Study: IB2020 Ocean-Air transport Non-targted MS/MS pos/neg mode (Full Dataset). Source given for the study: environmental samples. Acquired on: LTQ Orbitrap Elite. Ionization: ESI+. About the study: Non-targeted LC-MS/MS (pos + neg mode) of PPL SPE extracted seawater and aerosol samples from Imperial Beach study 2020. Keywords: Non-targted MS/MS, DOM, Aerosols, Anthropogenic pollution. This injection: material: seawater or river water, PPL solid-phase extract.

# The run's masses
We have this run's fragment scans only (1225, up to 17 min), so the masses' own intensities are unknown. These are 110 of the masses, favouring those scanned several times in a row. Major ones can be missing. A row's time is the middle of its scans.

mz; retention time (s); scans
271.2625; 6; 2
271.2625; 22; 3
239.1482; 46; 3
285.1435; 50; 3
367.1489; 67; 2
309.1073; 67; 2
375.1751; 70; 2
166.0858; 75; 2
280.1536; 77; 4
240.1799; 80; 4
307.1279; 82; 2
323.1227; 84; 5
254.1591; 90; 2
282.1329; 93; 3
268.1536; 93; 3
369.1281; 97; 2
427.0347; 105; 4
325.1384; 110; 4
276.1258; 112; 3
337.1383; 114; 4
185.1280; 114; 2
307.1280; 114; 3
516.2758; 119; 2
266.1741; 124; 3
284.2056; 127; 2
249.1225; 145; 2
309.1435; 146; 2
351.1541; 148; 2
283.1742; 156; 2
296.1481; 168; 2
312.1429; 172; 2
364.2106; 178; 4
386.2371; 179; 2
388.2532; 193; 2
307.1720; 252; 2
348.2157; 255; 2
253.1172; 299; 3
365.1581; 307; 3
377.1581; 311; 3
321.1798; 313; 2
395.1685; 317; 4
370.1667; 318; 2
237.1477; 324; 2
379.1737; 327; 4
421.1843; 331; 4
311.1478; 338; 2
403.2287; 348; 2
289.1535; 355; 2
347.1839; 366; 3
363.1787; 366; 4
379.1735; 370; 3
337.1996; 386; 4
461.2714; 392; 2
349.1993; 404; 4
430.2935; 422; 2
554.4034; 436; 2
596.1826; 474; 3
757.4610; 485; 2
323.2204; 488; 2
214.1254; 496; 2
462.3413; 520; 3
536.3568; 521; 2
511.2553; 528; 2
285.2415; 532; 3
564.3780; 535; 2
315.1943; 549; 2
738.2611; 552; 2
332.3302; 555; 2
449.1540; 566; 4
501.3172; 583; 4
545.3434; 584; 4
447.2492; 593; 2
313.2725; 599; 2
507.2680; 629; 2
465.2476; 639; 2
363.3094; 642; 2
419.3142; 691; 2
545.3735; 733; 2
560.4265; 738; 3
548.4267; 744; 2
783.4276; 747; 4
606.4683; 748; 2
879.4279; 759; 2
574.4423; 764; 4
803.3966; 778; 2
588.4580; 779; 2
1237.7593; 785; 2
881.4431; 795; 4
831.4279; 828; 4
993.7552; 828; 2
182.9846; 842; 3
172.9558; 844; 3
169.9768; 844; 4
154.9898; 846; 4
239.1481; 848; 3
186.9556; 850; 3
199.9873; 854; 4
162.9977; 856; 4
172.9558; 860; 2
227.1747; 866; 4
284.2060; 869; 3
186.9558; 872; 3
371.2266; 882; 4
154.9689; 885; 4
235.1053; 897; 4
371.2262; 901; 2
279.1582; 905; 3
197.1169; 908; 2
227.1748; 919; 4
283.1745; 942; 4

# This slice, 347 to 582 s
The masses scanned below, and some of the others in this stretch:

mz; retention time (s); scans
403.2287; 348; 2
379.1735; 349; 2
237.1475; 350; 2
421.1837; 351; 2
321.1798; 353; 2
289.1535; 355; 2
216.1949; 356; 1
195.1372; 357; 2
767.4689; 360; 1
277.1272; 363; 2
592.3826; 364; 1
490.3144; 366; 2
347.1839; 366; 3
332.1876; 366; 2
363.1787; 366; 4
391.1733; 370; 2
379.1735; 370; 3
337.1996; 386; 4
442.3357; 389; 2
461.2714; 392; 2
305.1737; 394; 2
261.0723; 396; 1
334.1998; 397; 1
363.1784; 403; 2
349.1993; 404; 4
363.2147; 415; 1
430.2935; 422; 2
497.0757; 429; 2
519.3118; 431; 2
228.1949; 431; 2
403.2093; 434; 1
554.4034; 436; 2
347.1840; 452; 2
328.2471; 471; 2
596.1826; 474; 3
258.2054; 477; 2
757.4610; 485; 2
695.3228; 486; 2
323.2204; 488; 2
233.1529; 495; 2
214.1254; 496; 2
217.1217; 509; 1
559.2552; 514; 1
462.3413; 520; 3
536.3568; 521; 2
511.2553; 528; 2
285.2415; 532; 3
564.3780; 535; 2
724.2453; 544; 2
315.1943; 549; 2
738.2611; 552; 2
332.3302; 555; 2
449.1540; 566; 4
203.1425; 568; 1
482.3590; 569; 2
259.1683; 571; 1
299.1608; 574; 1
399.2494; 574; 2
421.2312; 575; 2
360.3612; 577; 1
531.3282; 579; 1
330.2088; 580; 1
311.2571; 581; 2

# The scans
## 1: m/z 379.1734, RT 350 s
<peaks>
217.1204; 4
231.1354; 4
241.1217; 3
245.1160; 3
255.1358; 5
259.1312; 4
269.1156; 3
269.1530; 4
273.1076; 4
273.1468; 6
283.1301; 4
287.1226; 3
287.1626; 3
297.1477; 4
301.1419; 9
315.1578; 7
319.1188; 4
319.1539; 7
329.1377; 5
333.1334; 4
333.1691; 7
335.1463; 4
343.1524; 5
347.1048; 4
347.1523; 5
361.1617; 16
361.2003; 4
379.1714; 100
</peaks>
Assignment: Likely formula C20H26O7 ([M+H]+, ion C20H27O7+).
Peak assignments: 379.1714 C20H27O7+ precursor; 361.1617 C20H25O6+; 343.1524 C20H23O5+; 335.1463 C18H23O6+; 315.1578 C19H23O4+; 301.1419 C18H21O4+; 287.1626 C18H23O3+; 283.1301 C18H19O3+; 273.1468 C17H21O3+; 269.1156 C17H17O3+; 259.1312 C16H19O3+; 255.1358 C17H19O2+; 245.1160 C15H17O3+; 231.1354 C15H19O2+; 217.1204 C14H17O2+

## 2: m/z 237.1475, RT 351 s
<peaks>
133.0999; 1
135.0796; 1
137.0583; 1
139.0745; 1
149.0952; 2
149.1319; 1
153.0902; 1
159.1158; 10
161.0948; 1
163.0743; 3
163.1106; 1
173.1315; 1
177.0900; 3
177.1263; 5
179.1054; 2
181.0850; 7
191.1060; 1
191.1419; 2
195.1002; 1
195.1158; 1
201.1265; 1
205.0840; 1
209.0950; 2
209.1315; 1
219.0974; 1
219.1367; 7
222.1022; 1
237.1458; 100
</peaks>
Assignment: The ion is C14H21O3+.
Peak assignments: 237.1458 C14H21O3+ precursor; 219.1367 C14H19O2+; 201.1265 C14H17O+; 195.1002 C11H15O3+; 191.1419 C13H19O+; 191.1060 C12H15O2+; 181.0850 C10H13O3+; 179.1054 C11H15O2+; 177.1263 C12H17O+; 177.0900 C11H13O2+; 173.1315 C13H17+; 163.1106 C11H15O+; 163.0743 C10H11O2+; 161.0948 C11H13O+; 159.1158 C12H15+; 153.0902 C9H13O2+; 149.1319 C11H17+; 149.0952 C10H13O+; 139.0745 C8H11O2+; 137.0583 C8H9O2+; 135.0796 C9H11O+; 133.0999 C10H13+

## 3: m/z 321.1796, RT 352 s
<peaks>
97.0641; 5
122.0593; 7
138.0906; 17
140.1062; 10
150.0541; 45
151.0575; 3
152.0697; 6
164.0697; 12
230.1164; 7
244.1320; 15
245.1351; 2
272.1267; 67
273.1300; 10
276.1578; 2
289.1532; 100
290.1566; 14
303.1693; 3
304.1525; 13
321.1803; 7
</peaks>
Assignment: Likely formula C17H24N2O4 ([M+H]+, ion C17H25N2O4+).
Peak assignments: 321.1803 C17H25N2O4+ precursor; 304.1525 C17H22NO4+; 289.1532 C16H21N2O3+; 272.1267 C16H18NO3+; 244.1320 C15H18NO2+; 230.1164 C14H16NO2+; 164.0697 C9H10NO2+; 152.0697 C8H10NO2+; 150.0541 C8H8NO2+; 140.1062 C8H14NO+; 138.0906 C8H12NO+; 122.0593 C7H8NO+; 97.0641 C6H9O+

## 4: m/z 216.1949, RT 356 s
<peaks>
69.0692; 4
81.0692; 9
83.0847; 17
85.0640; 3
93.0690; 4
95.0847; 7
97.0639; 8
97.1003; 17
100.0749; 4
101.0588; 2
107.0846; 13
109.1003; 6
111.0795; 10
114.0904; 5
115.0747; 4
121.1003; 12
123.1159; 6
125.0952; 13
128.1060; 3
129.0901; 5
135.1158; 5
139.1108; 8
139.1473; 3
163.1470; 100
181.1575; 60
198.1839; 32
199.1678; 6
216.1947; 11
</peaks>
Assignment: The ion is C12H26NO2+.
Peak assignments: 216.1947 C12H26NO2+ precursor; 199.1678 C12H23O2+; 198.1839 C12H24NO+; 181.1575 C12H21O+; 163.1470 C12H19+; 139.1108 C9H15O+; 135.1158 C10H15+; 129.0901 C7H13O2+; 123.1159 C9H15+; 121.1003 C9H13+; 114.0904 C6H12NO+; 111.0795 C7H11O+; 109.1003 C8H13+; 107.0846 C8H11+; 97.1003 C7H13+; 97.0639 C6H9O+; 95.0847 C7H11+; 83.0847 C6H11+; 81.0692 C6H9+; 69.0692 C5H9+

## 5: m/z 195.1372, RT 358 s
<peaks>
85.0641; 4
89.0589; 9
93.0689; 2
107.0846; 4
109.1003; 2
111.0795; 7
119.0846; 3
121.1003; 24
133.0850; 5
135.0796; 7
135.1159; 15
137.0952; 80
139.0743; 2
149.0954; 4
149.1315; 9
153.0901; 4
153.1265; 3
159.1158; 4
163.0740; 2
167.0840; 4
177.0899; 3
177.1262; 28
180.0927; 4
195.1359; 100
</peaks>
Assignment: The ion is C12H19O2+.
Peak assignments: 195.1359 C12H19O2+ precursor; 177.1262 C12H17O+; 159.1158 C12H15+; 153.0901 C9H13O2+; 149.1315 C11H17+; 149.0954 C10H13O+; 137.0952 C9H13O+; 135.1159 C10H15+; 135.0796 C9H11O+; 121.1003 C9H13+; 119.0846 C9H11+; 111.0795 C7H11O+; 107.0846 C8H11+; 85.0641 C5H9O+

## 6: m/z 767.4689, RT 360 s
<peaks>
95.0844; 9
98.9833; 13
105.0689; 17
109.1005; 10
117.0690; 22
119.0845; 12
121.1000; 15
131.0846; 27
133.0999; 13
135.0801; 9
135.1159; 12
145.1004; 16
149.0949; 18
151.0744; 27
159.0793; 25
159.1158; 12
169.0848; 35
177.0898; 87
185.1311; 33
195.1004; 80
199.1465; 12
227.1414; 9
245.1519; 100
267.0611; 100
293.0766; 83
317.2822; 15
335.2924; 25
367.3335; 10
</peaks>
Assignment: Small ions: 169.0848 C9H13O3+, 159.1158 C12H15+, 151.0744 C9H11O2+, 149.0949 C10H13O+, 145.1004 C11H13+, 135.1159 C10H15+, 133.0999 C10H13+, 131.0846 C10H11+, 121.1000 C9H13+, 119.0845 C9H11+, 117.0690 C9H9+, 109.1005 C8H13+, 105.0689 C8H9+, 95.0844 C7H11+.

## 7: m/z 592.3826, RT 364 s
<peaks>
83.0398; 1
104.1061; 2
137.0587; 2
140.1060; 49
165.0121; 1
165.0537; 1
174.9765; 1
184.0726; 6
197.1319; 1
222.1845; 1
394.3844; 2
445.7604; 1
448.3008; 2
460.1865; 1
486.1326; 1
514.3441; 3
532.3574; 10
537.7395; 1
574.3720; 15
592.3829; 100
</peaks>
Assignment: The ion is C33H54NO8+.
Peak assignments: 592.3829 C33H54NO8+ precursor; 140.1060 C8H14NO+; 137.0587 C8H9O2+; 104.1061 C5H14NO+

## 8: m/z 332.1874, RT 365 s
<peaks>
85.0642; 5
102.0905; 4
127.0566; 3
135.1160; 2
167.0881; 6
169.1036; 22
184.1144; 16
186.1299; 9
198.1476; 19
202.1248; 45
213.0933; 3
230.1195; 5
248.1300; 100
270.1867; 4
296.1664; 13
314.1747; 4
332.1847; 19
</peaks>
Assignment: Likely formula C16H29NO4S ([M+H]+, ion C16H30NO4S+).
Peak assignments: 332.1847 C16H30NO4S+ precursor; 296.1664 C16H26NO2S+; 248.1300 C11H22NO3S+; 230.1195 C11H20NO2S+; 202.1248 C10H20NOS+; 198.1476 C11H20NO2+; 186.1299 C10H20NS+; 184.1144 C10H18NS+; 169.1036 C10H17S+; 167.0881 C10H15S+; 85.0642 C5H9O+

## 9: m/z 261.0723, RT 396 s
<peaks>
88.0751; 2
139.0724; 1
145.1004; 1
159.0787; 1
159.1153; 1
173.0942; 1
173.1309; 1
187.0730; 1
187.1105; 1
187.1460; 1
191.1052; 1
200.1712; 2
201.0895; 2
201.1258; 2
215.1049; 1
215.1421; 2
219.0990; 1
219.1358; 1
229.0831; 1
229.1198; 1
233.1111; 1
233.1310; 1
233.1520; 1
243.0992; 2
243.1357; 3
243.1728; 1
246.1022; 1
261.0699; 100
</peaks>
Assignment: Small ions: 88.0751 C4H10NO+.

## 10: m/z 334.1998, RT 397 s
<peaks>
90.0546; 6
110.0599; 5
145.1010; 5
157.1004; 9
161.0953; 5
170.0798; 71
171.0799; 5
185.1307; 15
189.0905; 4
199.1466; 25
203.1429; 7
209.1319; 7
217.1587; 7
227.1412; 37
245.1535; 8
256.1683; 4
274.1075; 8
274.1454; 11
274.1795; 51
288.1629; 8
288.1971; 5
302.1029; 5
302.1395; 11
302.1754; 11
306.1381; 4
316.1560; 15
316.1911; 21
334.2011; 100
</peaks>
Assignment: Small ions: 170.0798 C8H12NO3+, 157.1004 C12H13+, 90.0546 C3H8NO2+.

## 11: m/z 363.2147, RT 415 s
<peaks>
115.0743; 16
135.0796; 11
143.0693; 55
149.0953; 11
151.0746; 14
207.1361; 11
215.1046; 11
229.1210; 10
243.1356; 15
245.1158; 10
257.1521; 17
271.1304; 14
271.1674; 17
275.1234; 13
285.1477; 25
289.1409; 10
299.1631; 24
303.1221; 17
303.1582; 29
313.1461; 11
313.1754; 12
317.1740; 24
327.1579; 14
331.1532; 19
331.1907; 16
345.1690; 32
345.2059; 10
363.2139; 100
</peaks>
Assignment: Tentative composition C21H31O5+.

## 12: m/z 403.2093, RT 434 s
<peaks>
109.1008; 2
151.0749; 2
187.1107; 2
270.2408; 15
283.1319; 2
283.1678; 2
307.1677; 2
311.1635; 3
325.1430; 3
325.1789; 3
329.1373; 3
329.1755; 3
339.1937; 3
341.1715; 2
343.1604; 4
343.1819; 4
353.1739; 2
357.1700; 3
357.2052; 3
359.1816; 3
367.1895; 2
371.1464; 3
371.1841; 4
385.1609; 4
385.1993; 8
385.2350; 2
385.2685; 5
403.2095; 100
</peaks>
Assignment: Small ions: 109.1008 C8H13+.

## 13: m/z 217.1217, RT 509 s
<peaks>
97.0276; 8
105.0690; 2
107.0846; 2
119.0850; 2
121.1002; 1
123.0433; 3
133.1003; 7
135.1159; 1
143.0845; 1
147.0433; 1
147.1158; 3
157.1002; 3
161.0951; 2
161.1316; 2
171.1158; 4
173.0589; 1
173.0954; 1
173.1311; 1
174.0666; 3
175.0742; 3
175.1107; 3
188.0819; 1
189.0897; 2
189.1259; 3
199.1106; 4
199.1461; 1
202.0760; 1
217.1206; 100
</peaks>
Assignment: The ion is C14H17O2+. A better scan would help confirm this.
Peak assignments: 217.1206 C14H17O2+ precursor; 199.1106 C14H15O+; 189.1259 C13H17O+; 189.0897 C12H13O2+; 188.0819 C12H12O2+•; 175.1107 C12H15O+; 175.0742 C11H11O2+; 174.0666 C11H10O2+•; 173.1311 C13H17+; 173.0954 C12H13O+; 173.0589 C11H9O2+; 171.1158 C13H15+; 161.1316 C12H17+; 161.0951 C11H13O+; 157.1002 C12H13+; 147.1158 C11H15+; 147.0433 C9H7O2+; 143.0845 C11H11+; 135.1159 C10H15+; 133.1003 C10H13+; 123.0433 C7H7O2+; 121.1002 C9H13+; 119.0850 C9H11+; 107.0846 C8H11+; 105.0690 C8H9+; 97.0276 C5H5O2+

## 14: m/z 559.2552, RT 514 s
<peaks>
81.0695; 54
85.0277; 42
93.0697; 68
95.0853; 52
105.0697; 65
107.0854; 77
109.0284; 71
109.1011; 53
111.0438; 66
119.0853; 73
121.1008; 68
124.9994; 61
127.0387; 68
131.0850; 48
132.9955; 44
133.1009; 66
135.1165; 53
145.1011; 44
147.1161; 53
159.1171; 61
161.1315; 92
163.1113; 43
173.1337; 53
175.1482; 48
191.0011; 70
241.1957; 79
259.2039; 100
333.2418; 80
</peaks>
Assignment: Tentative composition C27H43O10S+.
Peak assignments: 259.2039 C18H27O+; 173.1337 C10H21S+; 163.1113 C11H15O+; 161.1315 C12H17+; 147.1161 C11H15+; 145.1011 C11H13+; 135.1165 C10H15+; 133.1009 C10H13+; 132.9955 C4H5O3S+; 131.0850 C10H11+; 127.0387 C6H7O3+; 121.1008 C9H13+; 119.0853 C9H11+; 111.0438 C6H7O2+; 109.1011 C8H13+; 109.0284 C6H5O2+; 107.0854 C8H11+; 105.0697 C8H9+; 95.0853 C7H11+; 93.0697 C7H9+; 85.0277 C4H5O2+; 81.0695 C6H9+

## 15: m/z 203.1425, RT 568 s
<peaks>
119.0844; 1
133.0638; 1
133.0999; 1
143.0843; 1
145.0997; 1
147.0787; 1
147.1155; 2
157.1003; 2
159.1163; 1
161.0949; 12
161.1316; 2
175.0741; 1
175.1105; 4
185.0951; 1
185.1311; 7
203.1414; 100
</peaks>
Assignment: The ion is C14H19O+.
Peak assignments: 203.1414 C14H19O+ precursor; 185.1311 C14H17+; 175.1105 C12H15O+; 161.1316 C12H17+; 161.0949 C11H13O+; 159.1163 C12H15+; 157.1003 C12H13+; 147.1155 C11H15+; 147.0787 C10H11O+; 145.0997 C11H13+; 143.0843 C11H11+; 133.0999 C10H13+; 133.0638 C9H9O+; 119.0844 C9H11+

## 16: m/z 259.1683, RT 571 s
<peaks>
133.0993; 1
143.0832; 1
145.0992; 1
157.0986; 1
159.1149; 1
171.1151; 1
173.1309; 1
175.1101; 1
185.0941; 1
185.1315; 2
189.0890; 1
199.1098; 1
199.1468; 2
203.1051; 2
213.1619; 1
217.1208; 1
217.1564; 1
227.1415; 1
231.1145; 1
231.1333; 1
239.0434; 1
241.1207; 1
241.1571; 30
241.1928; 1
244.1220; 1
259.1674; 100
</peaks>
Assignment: The ion is C17H23O2+.
Peak assignments: 259.1674 C17H23O2+ precursor; 241.1571 C17H21O+; 227.1415 C16H19O+; 203.1051 C13H15O2+; 199.1468 C15H19+; 185.1315 C14H17+

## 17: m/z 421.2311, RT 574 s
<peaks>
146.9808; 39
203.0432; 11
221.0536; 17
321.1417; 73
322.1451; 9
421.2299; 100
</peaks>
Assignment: Likely formula C18H39O7P ([M+Na]+, ion C18H39NaO7P+). Likely class: Organic phosphoric acids and derivatives.
Peak assignments: 421.2299 C18H39NaO7P+ precursor; 321.1417 C12H27NaO6P+; 221.0536 C6H15NaO5P+; 203.0432 C6H13NaO4P+; 146.9808 C2H5NaO4P+
Possible structures for C18H39O7P [M+Na]+ (probability): Tri(butoxyethyl)phosphate, CCCCOCCOP(=O)(OCCOCCCC)OCCOCCCC (17%); other (83%)

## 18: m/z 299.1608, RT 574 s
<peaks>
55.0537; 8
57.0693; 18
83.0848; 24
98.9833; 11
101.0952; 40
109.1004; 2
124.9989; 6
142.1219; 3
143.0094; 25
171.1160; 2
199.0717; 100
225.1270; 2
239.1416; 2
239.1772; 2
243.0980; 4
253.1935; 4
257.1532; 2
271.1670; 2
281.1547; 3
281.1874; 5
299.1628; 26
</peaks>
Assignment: Formula C12H27O6P, ion [M+H]+. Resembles Bis(2-butoxyethyl) hydrogen phosphate (CCCCOCCOP(=O)(O)OCCOCCCC) but not peak for peak; possibly an isomer.
Peak assignments: 299.1628 C12H28O6P+ precursor; 243.0980 C8H20O6P+; 199.0717 C6H16O5P+; 143.0094 C2H8O5P+; 101.0952 C6H13O+; 98.9833 H4O4P+; 83.0848 C6H11+; 57.0693 C4H9+; 55.0537 C4H7+

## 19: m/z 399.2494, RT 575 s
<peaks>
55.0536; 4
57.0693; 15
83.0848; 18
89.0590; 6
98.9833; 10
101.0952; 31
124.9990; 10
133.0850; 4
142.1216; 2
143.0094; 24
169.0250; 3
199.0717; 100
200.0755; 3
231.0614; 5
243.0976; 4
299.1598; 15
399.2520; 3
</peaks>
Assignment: Appears at about the same time as scan 17, and the two masses fit one molecule, C18H39O7P, as [M+Na]+ there and [M+H]+ here. Putatively Tri(butoxyethyl)phosphate (C18H39O7P, [M+H]+): CCCCOCCOP(=O)(OCCOCCCC)OCCOCCCC. Compound class: Organic acids and derivatives / Organic phosphoric acids and derivatives.
Peak assignments: 399.2520 C18H40O7P+ precursor; 299.1598 C12H28O6P+; 243.0976 C8H20O6P+; 199.0717 C6H16O5P+; 143.0094 C2H8O5P+; 124.9990 C2H6O4P+; 101.0952 C6H13O+; 98.9833 H4O4P+; 83.0848 C6H11+; 57.0693 C4H9+

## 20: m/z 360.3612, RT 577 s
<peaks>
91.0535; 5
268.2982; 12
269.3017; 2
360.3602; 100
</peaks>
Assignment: Cetalkonium, CCCCCCCCCCCCCCCC[N+](C)(C)Cc1ccccc1 or a close isomer (C25H46N, [M]+). Likely class: Benzene and substituted derivatives.
Peak assignments: 360.3602 C25H46N+ precursor; 268.2982 C18H38N+; 91.0535 C7H7+

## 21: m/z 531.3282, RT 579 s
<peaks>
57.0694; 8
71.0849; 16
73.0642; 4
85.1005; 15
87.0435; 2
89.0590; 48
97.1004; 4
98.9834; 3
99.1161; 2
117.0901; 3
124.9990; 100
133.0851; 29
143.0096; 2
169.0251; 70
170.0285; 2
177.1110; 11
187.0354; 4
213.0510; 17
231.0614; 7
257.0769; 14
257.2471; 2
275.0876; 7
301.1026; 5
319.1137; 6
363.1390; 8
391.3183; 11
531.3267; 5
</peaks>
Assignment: Likely formula C24H51O10P ([M+H]+, ion C24H52O10P+). Likely class: Organic phosphoric acids and derivatives.
Peak assignments: 531.3267 C24H52O10P+ precursor; 363.1390 C12H28O10P+; 319.1137 C10H24O9P+; 301.1026 C10H22O8P+; 275.0876 C8H20O8P+; 257.0769 C8H18O7P+; 231.0614 C6H16O7P+; 213.0510 C6H14O6P+; 177.1110 C8H17O4+; 169.0251 C4H10O5P+; 133.0851 C6H13O3+; 124.9990 C2H6O4P+; 89.0590 C4H9O2+; 85.1005 C6H13+; 71.0849 C5H11+; 57.0694 C4H9+
Possible structures for C24H51O10P [M+H]+ (probability): CCCCCCCCCCCCOCCOCCOCCOCCOCCOCCOP(=O)(O)O (in silico) (21%); other (79%)

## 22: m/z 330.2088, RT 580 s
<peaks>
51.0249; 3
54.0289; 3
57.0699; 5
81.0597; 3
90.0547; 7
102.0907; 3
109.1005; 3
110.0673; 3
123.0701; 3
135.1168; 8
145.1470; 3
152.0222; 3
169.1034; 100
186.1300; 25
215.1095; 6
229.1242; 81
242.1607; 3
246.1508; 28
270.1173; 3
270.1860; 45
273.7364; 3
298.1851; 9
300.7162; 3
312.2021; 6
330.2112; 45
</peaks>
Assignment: Likely formula C17H31NO3S ([M+H]+, ion C17H32NO3S+). Likely class: Carboxylic acids and derivatives.
Peak assignments: 330.2112 C17H32NO3S+ precursor; 270.1860 C15H28NOS+; 246.1508 C12H24NO2S+; 229.1242 C12H21O2S+; 215.1095 C11H19O2S+; 186.1300 C10H20NS+; 169.1034 C10H17S+; 135.1168 C10H15+; 90.0547 C3H8NO2+; 57.0699 C4H9+

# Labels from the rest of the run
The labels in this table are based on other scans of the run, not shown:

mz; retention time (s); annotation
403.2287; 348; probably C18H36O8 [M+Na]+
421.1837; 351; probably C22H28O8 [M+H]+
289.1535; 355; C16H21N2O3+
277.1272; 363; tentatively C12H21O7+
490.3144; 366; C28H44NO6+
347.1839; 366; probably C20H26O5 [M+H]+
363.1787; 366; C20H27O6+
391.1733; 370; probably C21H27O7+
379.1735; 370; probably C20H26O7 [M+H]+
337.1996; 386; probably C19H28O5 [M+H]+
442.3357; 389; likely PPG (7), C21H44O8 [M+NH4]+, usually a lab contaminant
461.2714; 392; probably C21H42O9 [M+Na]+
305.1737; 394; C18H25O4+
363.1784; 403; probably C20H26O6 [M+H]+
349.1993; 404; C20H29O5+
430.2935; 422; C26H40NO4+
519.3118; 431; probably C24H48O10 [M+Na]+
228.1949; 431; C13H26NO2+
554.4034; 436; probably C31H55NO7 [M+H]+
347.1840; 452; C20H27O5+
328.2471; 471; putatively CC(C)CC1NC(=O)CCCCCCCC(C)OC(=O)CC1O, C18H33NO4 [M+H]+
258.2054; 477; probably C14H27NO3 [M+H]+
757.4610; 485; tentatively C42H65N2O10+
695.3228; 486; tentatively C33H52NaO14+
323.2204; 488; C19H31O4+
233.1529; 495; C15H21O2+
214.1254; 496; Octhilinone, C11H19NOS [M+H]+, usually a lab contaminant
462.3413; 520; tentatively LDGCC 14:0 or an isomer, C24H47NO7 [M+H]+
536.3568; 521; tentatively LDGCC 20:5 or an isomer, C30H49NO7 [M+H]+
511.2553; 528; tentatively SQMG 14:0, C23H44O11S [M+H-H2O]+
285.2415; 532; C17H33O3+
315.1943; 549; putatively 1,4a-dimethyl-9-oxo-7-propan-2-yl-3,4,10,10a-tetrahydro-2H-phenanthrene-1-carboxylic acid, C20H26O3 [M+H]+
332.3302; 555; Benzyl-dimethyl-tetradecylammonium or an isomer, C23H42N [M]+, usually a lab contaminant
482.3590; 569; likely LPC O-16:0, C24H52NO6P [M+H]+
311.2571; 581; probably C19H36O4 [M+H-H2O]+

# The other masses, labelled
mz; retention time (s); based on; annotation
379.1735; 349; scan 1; probably C20H26O7 [M+H]+
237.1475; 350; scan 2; C14H21O3+
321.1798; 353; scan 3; probably C17H24N2O4 [M+H]+
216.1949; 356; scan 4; C12H26NO2+
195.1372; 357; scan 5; C12H19O2+
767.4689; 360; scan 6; unassigned
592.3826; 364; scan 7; C33H54NO8+
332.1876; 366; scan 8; probably C16H29NO4S [M+H]+
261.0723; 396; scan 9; unassigned
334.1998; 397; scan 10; unassigned
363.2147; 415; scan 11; tentatively C21H31O5+
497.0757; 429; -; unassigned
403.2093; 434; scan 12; unassigned
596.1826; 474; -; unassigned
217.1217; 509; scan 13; probably C14H17O2+
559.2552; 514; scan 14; tentatively C27H43O10S+
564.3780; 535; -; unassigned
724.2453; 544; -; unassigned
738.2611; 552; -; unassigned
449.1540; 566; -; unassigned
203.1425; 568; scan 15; C14H19O+
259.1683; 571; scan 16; C17H23O2+
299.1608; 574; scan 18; tentatively Bis(2-butoxyethyl) hydrogen phosphate or an isomer, C12H27O6P [M+H]+, usually a lab contaminant
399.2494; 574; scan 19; putatively Tri(butoxyethyl)phosphate, C18H39O7P [M+H]+, usually a lab contaminant
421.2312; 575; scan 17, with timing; probably [M+Na]+ of the molecule that gives 399.2494 (putatively Tri(butoxyethyl)phosphate), usually a lab contaminant
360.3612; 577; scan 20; Cetalkonium or an isomer, C25H46N [M]+, usually a lab contaminant
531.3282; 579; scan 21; probably C24H51O10P [M+H]+, in a PEG-type series, so probably a contaminant
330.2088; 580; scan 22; probably C17H31NO3S [M+H]+

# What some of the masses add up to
- At 574 s, 2 masses probably come from one molecule, putatively Tri(butoxyethyl)phosphate (C18H39O7P), usually a lab contaminant: 399.2494 [M+H]+ and 421.2312 [M+Na]+.